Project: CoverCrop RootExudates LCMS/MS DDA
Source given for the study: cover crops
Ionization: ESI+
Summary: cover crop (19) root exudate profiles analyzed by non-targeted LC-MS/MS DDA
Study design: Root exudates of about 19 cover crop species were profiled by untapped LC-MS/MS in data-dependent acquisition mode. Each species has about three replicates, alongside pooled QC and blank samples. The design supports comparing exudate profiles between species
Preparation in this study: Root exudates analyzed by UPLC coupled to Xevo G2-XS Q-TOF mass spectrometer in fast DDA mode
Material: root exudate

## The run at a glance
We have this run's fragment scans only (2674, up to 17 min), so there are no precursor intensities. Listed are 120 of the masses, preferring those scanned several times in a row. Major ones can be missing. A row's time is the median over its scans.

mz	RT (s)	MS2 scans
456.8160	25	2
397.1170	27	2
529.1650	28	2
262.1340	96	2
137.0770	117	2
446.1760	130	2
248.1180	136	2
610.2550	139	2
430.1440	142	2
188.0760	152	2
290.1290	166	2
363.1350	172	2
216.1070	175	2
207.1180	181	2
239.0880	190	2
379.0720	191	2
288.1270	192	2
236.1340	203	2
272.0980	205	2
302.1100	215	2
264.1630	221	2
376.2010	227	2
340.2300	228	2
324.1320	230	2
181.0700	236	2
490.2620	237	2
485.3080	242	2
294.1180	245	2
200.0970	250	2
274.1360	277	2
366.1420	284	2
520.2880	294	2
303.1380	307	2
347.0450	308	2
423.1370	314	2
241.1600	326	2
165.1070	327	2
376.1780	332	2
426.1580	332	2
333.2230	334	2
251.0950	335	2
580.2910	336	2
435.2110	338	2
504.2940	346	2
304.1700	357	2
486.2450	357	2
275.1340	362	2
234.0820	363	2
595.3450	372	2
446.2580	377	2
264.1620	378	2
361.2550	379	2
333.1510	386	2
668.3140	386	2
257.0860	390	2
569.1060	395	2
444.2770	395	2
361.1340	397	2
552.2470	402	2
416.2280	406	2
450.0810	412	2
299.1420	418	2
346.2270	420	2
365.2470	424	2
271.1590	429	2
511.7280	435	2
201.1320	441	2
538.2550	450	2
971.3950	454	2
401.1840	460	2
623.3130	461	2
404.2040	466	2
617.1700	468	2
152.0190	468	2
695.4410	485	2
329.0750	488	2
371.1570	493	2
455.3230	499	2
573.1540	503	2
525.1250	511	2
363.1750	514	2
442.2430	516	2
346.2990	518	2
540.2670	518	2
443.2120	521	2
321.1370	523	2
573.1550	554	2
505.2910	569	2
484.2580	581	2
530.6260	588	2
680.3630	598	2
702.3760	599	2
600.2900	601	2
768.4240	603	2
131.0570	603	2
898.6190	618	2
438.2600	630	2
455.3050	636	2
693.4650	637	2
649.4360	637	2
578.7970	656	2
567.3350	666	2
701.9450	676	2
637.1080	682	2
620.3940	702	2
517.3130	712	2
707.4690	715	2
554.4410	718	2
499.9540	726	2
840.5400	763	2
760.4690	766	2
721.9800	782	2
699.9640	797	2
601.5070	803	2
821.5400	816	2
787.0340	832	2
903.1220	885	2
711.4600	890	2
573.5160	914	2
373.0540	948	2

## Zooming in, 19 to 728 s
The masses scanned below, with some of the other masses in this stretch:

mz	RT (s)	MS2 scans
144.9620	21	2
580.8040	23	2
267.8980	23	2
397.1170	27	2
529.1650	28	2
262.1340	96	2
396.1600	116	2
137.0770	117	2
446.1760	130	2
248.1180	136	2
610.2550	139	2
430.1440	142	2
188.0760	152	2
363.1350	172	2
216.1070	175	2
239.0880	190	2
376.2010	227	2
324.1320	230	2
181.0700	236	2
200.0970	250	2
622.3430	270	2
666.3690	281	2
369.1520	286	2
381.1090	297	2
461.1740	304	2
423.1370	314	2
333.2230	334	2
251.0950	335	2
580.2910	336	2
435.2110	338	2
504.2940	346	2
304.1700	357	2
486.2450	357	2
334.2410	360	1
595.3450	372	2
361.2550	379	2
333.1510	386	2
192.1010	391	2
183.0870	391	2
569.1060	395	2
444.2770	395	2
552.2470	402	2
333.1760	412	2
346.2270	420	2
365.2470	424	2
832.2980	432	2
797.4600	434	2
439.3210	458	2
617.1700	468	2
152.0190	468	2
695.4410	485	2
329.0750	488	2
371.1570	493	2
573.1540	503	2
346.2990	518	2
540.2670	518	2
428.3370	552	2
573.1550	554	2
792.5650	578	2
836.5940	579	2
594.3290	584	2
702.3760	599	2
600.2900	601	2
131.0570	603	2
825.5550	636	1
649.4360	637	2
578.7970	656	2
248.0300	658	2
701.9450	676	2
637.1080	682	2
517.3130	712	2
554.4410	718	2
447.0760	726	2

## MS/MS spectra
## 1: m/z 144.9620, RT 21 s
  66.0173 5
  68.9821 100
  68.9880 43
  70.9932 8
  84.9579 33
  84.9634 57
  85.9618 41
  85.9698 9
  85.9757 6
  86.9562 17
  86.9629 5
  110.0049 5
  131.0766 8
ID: Reads as inorganic or metal-containing ion. Confidence 0.80.

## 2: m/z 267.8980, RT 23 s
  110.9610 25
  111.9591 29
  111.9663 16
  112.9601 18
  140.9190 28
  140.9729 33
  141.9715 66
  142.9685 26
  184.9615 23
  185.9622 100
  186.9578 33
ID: Reads as inorganic or metal-containing ion. Confidence 0.80.

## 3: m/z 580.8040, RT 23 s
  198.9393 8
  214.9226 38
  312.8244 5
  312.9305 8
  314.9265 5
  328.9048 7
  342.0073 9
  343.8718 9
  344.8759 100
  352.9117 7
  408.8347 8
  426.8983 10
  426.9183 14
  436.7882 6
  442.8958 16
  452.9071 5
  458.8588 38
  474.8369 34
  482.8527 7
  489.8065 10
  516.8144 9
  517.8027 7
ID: Reads as inorganic or metal-containing ion. Confidence 0.65.

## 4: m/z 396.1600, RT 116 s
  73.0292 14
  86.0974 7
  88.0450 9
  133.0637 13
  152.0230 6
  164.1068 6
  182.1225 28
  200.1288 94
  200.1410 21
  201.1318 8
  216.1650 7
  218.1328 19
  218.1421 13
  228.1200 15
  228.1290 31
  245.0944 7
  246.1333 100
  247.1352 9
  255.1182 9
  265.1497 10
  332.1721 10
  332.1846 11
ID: Ion C18H26N3O5S+, likely [M+H]+ of C18H25N3O5S; structure open. Confidence 0.74.
Chance of each structure for C18H25N3O5S [M+H]+: CCCCn1c(CCC(=O)O)nc2cc(S(=O)(=O)N3CCOCC3)ccc21 0.45; not listed 0.55
Peaks: m/z 218.1328 C9H20N3OS+ (C9H6O4 lost); m/z 200.1288 C10H18NO3+ (C8H8N2O2S lost); m/z 164.1068 C10H14NO+; m/z 133.0637 C9H9O+; m/z 86.0974 C5H12N+; m/z 73.0292 C3H5O2+

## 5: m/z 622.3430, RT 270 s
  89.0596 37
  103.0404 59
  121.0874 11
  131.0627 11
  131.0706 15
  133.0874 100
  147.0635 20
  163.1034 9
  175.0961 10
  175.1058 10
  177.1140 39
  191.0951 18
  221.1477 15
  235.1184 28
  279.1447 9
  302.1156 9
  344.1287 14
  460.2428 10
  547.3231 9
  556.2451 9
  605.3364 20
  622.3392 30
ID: Best ion formula, uncertain: C29H52NO13+. Confidence 0.82.
Peaks: m/z 622.3392 C29H52NO13+ precursor; m/z 460.2428 C18H38NO12+ (C11H14O lost); m/z 302.1156 C20H16NO2+; m/z 279.1447 C12H23O7+; m/z 235.1184 C10H19O6+; m/z 175.0961 C8H15O4+; m/z 133.0874 C6H13O3+; m/z 131.0706 C6H11O3+; m/z 121.0874 C5H13O3+; m/z 103.0404 C4H7O3+; m/z 89.0596 C4H9O2+

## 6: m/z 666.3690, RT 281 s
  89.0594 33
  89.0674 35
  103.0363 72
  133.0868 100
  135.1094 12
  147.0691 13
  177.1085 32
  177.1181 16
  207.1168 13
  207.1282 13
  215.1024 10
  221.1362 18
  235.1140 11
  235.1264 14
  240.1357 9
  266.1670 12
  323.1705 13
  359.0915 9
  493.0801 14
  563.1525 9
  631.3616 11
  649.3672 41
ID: Best ion formula, uncertain: C31H56NO14+. The call may need more than this one scan. Confidence 0.61.
Peaks: m/z 359.0915 C22H15O5+; m/z 323.1705 C14H27O8+; m/z 235.1140 C17H15O+; m/z 221.1362 C10H21O5+; m/z 207.1168 C16H15+; m/z 133.0868 C6H13O3+; m/z 89.0594 C4H9O2+

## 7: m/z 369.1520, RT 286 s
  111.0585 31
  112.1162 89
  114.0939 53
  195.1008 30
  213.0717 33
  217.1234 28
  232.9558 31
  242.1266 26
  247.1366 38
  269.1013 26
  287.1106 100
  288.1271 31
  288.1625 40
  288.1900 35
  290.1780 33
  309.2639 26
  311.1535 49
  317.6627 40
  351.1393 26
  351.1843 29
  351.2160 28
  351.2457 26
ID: Best ion formula, uncertain: C16H26NaO8+.

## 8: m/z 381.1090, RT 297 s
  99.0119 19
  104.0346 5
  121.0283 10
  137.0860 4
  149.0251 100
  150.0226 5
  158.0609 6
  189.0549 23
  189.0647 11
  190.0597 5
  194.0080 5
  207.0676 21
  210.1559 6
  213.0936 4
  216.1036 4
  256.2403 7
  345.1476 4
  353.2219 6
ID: Best ion formula, uncertain: C20H17N2O6+. This scan alone may not settle the call. Confidence 0.78.
Peaks: m/z 189.0647 C10H9N2O2+ (C10H8O4 lost); m/z 189.0549 C11H9O3+ (C9H8N2O3 lost); m/z 158.0609 C10H8NO+; m/z 121.0283 C7H5O2+; m/z 104.0346 C3H6NO3+

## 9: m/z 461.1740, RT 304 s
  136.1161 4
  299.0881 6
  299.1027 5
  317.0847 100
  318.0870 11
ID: Best ion formula, uncertain: C26H26ClN4O2+. Confidence 0.57.
Chance of each structure for C26H25ClN4O2 [M+H]+: O=C(O)CN1CCN(Cc2ccc(-c3cnc4[nH]cc(-c5cccc(Cl)c5)c4c3)cc2)CC1 (in silico) 0.16; not listed 0.84
Peaks: m/z 317.0847 C20H14ClN2+ (C6H12N2O2 lost)

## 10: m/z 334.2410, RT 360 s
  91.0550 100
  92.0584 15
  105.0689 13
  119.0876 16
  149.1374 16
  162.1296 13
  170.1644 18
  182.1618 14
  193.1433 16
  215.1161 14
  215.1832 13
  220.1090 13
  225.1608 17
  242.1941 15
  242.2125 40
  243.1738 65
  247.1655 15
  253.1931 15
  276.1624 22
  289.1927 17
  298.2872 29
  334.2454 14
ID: Best ion formula, uncertain: C20H32NO3+.

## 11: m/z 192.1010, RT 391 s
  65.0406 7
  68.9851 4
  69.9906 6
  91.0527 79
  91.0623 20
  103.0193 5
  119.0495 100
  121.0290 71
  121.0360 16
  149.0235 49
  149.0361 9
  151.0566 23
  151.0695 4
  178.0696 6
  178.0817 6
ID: Best ion formula, uncertain: C11H14NO2+. Confidence 0.69.
Peaks: m/z 121.0290 C7H5O2+ (C4H9N lost); m/z 119.0495 C8H7O+ (C3H7NO lost); m/z 91.0527 C7H7+ (C4H7NO2 lost)

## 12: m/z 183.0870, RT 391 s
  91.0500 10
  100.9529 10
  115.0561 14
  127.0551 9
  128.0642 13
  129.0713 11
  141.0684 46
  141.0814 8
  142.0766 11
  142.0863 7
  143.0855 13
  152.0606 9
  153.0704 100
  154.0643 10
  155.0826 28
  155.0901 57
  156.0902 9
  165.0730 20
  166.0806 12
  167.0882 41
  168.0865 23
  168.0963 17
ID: Best ion formula, uncertain: C6H15O6+. Some main peaks are unassigned, so the spectrum may be mixed.

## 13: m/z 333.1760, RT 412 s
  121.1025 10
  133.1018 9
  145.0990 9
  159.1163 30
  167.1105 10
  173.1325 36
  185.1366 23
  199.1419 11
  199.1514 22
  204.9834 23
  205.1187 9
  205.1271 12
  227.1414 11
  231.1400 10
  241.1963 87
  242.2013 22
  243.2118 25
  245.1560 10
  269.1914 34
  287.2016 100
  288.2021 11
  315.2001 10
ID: Best ion formula, uncertain: C16H26N2NaO4+. The call may need more than this one scan. Some main peaks are unassigned, so the spectrum may be mixed.

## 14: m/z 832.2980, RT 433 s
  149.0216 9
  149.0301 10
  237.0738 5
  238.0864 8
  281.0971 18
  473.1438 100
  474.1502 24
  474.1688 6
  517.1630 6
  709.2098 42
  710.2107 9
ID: Ion C40H50NO18+, likely [M+NH4]+ of C40H46O18; structure open. Confidence 0.79.
Chance of each structure for C40H46O18 [M+NH4]+: O=C(OCCOCCO)c1ccc(C(=O)OCCOCCOC(=O)c2ccc(C(=O)OCCOCCOC(=O)c3ccc(C(=O)OCCOCCO)cc3)cc2)cc1 0.37; O=C(OCCOCCOCCO)c1ccc(C(=O)OCCOC(=O)c2ccc(C(=O)OCCOC(=O)c3ccc(C(=O)OCCOCCOCCO)cc3)cc2)cc1 (in silico) 0.04; O=C(OCCOCCO)c1ccccc1C(=O)OCCOCCOC(=O)c1ccccc1C(=O)OCCOCCOC(=O)c1ccccc1C(=O)OCCOCCO (in silico) 0.03; not listed 0.56
Peaks: m/z 473.1438 C24H25O10+; m/z 281.0971 C21H13O+; m/z 238.0864 C15H12NO2+; m/z 237.0738 C12H13O5+

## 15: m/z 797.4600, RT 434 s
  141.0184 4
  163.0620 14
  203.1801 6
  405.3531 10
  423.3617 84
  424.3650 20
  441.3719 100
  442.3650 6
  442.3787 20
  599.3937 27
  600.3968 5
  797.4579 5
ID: [M+H]+ of C42H68O14; a weak lead is Soyasaponin III, CC1(C)CC(O)C2(C)CCC3(C)C(=CCC4C5(C)CCC(OC6OC(C(=O)O)C(O)C(O)C6OC6OC(CO)C(O)C(O)C6O)C(C)(CO)C5CCC43C)C2C1 or something close to it. Confidence 0.65. Class: Prenol lipids.
Peaks: m/z 599.3937 C36H55O7+ (C6H14O7 lost); m/z 441.3719 C30H49O2+; m/z 423.3617 C30H47O+; m/z 405.3531 C30H45+; m/z 203.1801 C15H23+; m/z 141.0184 C6H5O4+

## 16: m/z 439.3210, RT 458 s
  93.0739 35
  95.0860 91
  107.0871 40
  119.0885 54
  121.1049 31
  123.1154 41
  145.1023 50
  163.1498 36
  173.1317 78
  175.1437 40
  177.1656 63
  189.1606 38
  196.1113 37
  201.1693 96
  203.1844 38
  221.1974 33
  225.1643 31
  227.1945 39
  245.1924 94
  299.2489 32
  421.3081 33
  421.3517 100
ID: Best ion formula, uncertain: C29H43O3+. Some main peaks are unassigned, so the spectrum may be mixed.

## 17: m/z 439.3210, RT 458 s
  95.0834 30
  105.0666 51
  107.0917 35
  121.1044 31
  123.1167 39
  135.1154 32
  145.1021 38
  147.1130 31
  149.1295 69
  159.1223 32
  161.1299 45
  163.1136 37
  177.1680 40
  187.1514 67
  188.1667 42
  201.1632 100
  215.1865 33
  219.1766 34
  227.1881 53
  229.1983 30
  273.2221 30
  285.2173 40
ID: Best ion formula, uncertain: C29H43O3+. Some main peaks are unassigned, so the spectrum may be mixed.

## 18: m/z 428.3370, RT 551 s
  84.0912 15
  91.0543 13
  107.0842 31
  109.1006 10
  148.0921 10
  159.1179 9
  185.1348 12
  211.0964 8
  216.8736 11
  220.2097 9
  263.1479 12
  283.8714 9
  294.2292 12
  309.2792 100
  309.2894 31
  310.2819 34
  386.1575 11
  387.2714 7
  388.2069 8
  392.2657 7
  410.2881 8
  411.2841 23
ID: Best ion formula, uncertain: C24H46NO5+. Confidence 0.57.
Peaks: m/z 309.2792 C20H37O2+ (C4H9NO3 lost); m/z 294.2292 C14H32NO5+ (C10H14 lost); m/z 211.0964 C11H15O4+; m/z 159.1179 C12H15+; m/z 109.1006 C8H13+; m/z 107.0842 C8H11+; m/z 91.0543 C7H7+

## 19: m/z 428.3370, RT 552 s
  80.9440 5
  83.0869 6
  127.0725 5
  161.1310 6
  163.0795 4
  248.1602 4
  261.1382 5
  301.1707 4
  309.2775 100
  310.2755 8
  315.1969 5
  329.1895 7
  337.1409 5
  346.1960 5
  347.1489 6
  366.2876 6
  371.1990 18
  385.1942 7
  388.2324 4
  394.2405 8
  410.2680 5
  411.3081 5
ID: Best ion formula, uncertain: C24H46NO5+. Confidence 0.77.
Peaks: m/z 411.3081 C24H43O5+ (NH3 lost); m/z 310.2755 C19H36NO2+ (C5H10O3 lost); m/z 309.2775 C20H37O2+ (C4H9NO3 lost); m/z 161.1310 C12H17+; m/z 83.0869 C6H11+

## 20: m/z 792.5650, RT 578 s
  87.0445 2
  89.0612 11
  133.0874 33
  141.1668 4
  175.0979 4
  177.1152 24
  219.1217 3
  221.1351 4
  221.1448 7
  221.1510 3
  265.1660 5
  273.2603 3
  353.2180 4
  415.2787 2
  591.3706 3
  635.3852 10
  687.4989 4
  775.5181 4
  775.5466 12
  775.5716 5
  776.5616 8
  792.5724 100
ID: Best ion formula, uncertain: C38H82NO15+. Confidence 0.85.
Peaks: m/z 792.5724 C38H82NO15+ precursor; m/z 775.5466 C38H79O15+ (NH3 lost); m/z 635.3852 C28H59O15+ (C10H23N lost); m/z 353.2180 C16H33O8+; m/z 273.2603 C20H33+; m/z 265.1660 C12H25O6+; m/z 219.1217 C10H19O5+; m/z 175.0979 C8H15O4+; m/z 133.0874 C6H13O3+; m/z 89.0612 C4H9O2+; m/z 87.0445 C4H7O2+

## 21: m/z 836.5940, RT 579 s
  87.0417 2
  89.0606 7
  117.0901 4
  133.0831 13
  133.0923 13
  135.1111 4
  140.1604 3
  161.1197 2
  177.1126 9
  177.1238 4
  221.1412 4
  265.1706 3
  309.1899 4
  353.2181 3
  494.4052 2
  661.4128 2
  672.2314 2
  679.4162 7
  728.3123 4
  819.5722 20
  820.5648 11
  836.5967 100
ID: Ion formula C40H86NO16+; adduct and structure open. Confidence 0.96. Class: Organooxygen compounds. This scan alone may not settle the call.
Peaks: m/z 836.5967 C40H86NO16+ precursor; m/z 820.5648 C39H82NO16+ (CH4 lost); m/z 819.5722 C40H83O16+ (NH3 lost); m/z 679.4162 C30H63O16+ (C10H23N lost); m/z 494.4052 C26H56NO7+; m/z 353.2181 C16H33O8+; m/z 309.1899 C14H29O7+; m/z 177.1126 C8H17O4+; m/z 117.0901 C6H13O2+; m/z 89.0606 C4H9O2+

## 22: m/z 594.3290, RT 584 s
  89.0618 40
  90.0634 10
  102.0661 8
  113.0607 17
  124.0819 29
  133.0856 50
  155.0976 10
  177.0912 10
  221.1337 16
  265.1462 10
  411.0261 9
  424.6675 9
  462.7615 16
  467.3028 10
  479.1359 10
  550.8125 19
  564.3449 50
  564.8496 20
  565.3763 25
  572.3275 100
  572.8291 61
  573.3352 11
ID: Best ion formula, uncertain: C24H52NO15+. The call may need more than this one scan.

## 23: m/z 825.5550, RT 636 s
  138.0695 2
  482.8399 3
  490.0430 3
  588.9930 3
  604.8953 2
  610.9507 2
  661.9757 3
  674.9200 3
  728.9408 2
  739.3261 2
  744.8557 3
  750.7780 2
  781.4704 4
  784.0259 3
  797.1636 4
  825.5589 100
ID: Best ion formula, uncertain: C40H82NaO15+. This ion alone may not settle the call.

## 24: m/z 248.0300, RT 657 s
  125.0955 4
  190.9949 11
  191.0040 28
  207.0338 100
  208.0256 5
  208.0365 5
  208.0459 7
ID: Reads as siloxane background ion. Confidence 0.95.

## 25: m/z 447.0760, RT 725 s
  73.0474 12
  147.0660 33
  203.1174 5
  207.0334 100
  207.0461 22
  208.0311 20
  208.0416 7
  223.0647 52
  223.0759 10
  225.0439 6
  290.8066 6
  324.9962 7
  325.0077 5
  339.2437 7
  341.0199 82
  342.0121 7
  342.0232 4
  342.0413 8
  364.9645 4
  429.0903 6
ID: Reads as siloxane background ion. Confidence 0.95.

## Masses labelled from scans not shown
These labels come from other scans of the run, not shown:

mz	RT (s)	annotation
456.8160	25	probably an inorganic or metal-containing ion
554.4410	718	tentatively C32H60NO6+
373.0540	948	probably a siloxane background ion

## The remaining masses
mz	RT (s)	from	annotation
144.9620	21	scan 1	probably an inorganic or metal-containing ion
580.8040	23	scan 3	probably an inorganic or metal-containing ion
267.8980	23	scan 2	probably an inorganic or metal-containing ion
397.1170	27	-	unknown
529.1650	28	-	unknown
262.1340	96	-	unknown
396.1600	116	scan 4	probably C18H25N3O5S [M+H]+
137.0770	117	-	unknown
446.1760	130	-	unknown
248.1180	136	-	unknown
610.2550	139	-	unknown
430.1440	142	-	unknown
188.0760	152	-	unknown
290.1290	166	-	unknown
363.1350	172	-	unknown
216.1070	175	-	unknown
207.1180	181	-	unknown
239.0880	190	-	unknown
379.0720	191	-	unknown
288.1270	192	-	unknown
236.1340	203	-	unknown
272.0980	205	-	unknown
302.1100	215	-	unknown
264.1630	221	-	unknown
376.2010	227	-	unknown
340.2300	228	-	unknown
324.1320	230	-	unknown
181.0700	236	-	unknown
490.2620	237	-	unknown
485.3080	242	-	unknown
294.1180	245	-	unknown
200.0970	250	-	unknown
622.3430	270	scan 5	tentatively C29H52NO13+
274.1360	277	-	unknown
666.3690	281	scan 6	tentatively C31H56NO14+
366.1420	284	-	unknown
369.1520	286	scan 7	tentatively C16H26NaO8+
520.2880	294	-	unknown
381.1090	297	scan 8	tentatively C20H17N2O6+
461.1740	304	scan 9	tentatively C26H26ClN4O2+
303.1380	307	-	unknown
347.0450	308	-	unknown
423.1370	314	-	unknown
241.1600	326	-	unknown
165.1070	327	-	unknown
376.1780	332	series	likely a PEG-type polymer or detergent, one of a series with steps of C2H4O
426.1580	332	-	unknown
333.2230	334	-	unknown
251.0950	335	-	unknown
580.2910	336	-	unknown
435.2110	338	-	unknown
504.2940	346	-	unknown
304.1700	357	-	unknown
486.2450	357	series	likely a PEG-type polymer or detergent, one of a series with steps of C2H4O
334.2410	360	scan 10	tentatively C20H32NO3+
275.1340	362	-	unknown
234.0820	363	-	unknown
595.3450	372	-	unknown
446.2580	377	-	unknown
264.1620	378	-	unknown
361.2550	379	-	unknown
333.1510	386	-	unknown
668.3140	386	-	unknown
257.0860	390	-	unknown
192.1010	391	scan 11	tentatively C11H14NO2+
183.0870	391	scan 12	tentatively C6H15O6+ (the spectrum may be mixed)
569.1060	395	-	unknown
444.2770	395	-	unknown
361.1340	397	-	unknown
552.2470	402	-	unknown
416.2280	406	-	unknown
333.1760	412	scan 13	tentatively C16H26N2NaO4+ (the spectrum may be mixed)
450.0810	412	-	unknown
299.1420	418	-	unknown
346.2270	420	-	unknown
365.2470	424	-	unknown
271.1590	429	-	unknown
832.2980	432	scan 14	probably C40H46O18 [M+NH4]+
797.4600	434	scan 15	tentatively Soyasaponin III or an isomer, C42H68O14 [M+H]+
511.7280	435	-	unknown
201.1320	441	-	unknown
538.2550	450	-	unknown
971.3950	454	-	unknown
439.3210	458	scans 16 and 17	tentatively C29H43O3+ (the spectrum may be mixed)
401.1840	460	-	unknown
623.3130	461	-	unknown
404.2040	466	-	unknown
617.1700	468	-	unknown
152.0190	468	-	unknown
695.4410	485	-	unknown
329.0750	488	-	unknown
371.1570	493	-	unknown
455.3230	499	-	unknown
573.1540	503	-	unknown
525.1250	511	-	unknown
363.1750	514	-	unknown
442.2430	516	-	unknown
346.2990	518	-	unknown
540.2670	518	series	likely a PEG-type polymer or detergent, one of a series with steps of C2H4O
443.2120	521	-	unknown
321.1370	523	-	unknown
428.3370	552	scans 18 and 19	tentatively C24H46NO5+
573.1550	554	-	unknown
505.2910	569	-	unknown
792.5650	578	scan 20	tentatively C38H82NO15+
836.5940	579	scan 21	probably C40H86NO16+
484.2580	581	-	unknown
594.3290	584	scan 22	tentatively C24H52NO15+
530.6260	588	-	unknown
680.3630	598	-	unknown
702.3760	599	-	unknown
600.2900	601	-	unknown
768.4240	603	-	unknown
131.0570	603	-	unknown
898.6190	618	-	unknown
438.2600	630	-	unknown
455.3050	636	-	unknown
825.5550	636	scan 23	tentatively C40H82NaO15+
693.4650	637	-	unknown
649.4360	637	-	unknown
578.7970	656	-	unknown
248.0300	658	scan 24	probably a siloxane background ion
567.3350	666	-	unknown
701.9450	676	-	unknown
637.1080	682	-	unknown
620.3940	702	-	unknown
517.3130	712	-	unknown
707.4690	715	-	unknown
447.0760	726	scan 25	probably a siloxane background ion
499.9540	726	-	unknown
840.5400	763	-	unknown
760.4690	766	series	likely a PEG-type polymer or detergent, one of a series with steps of C2H4O
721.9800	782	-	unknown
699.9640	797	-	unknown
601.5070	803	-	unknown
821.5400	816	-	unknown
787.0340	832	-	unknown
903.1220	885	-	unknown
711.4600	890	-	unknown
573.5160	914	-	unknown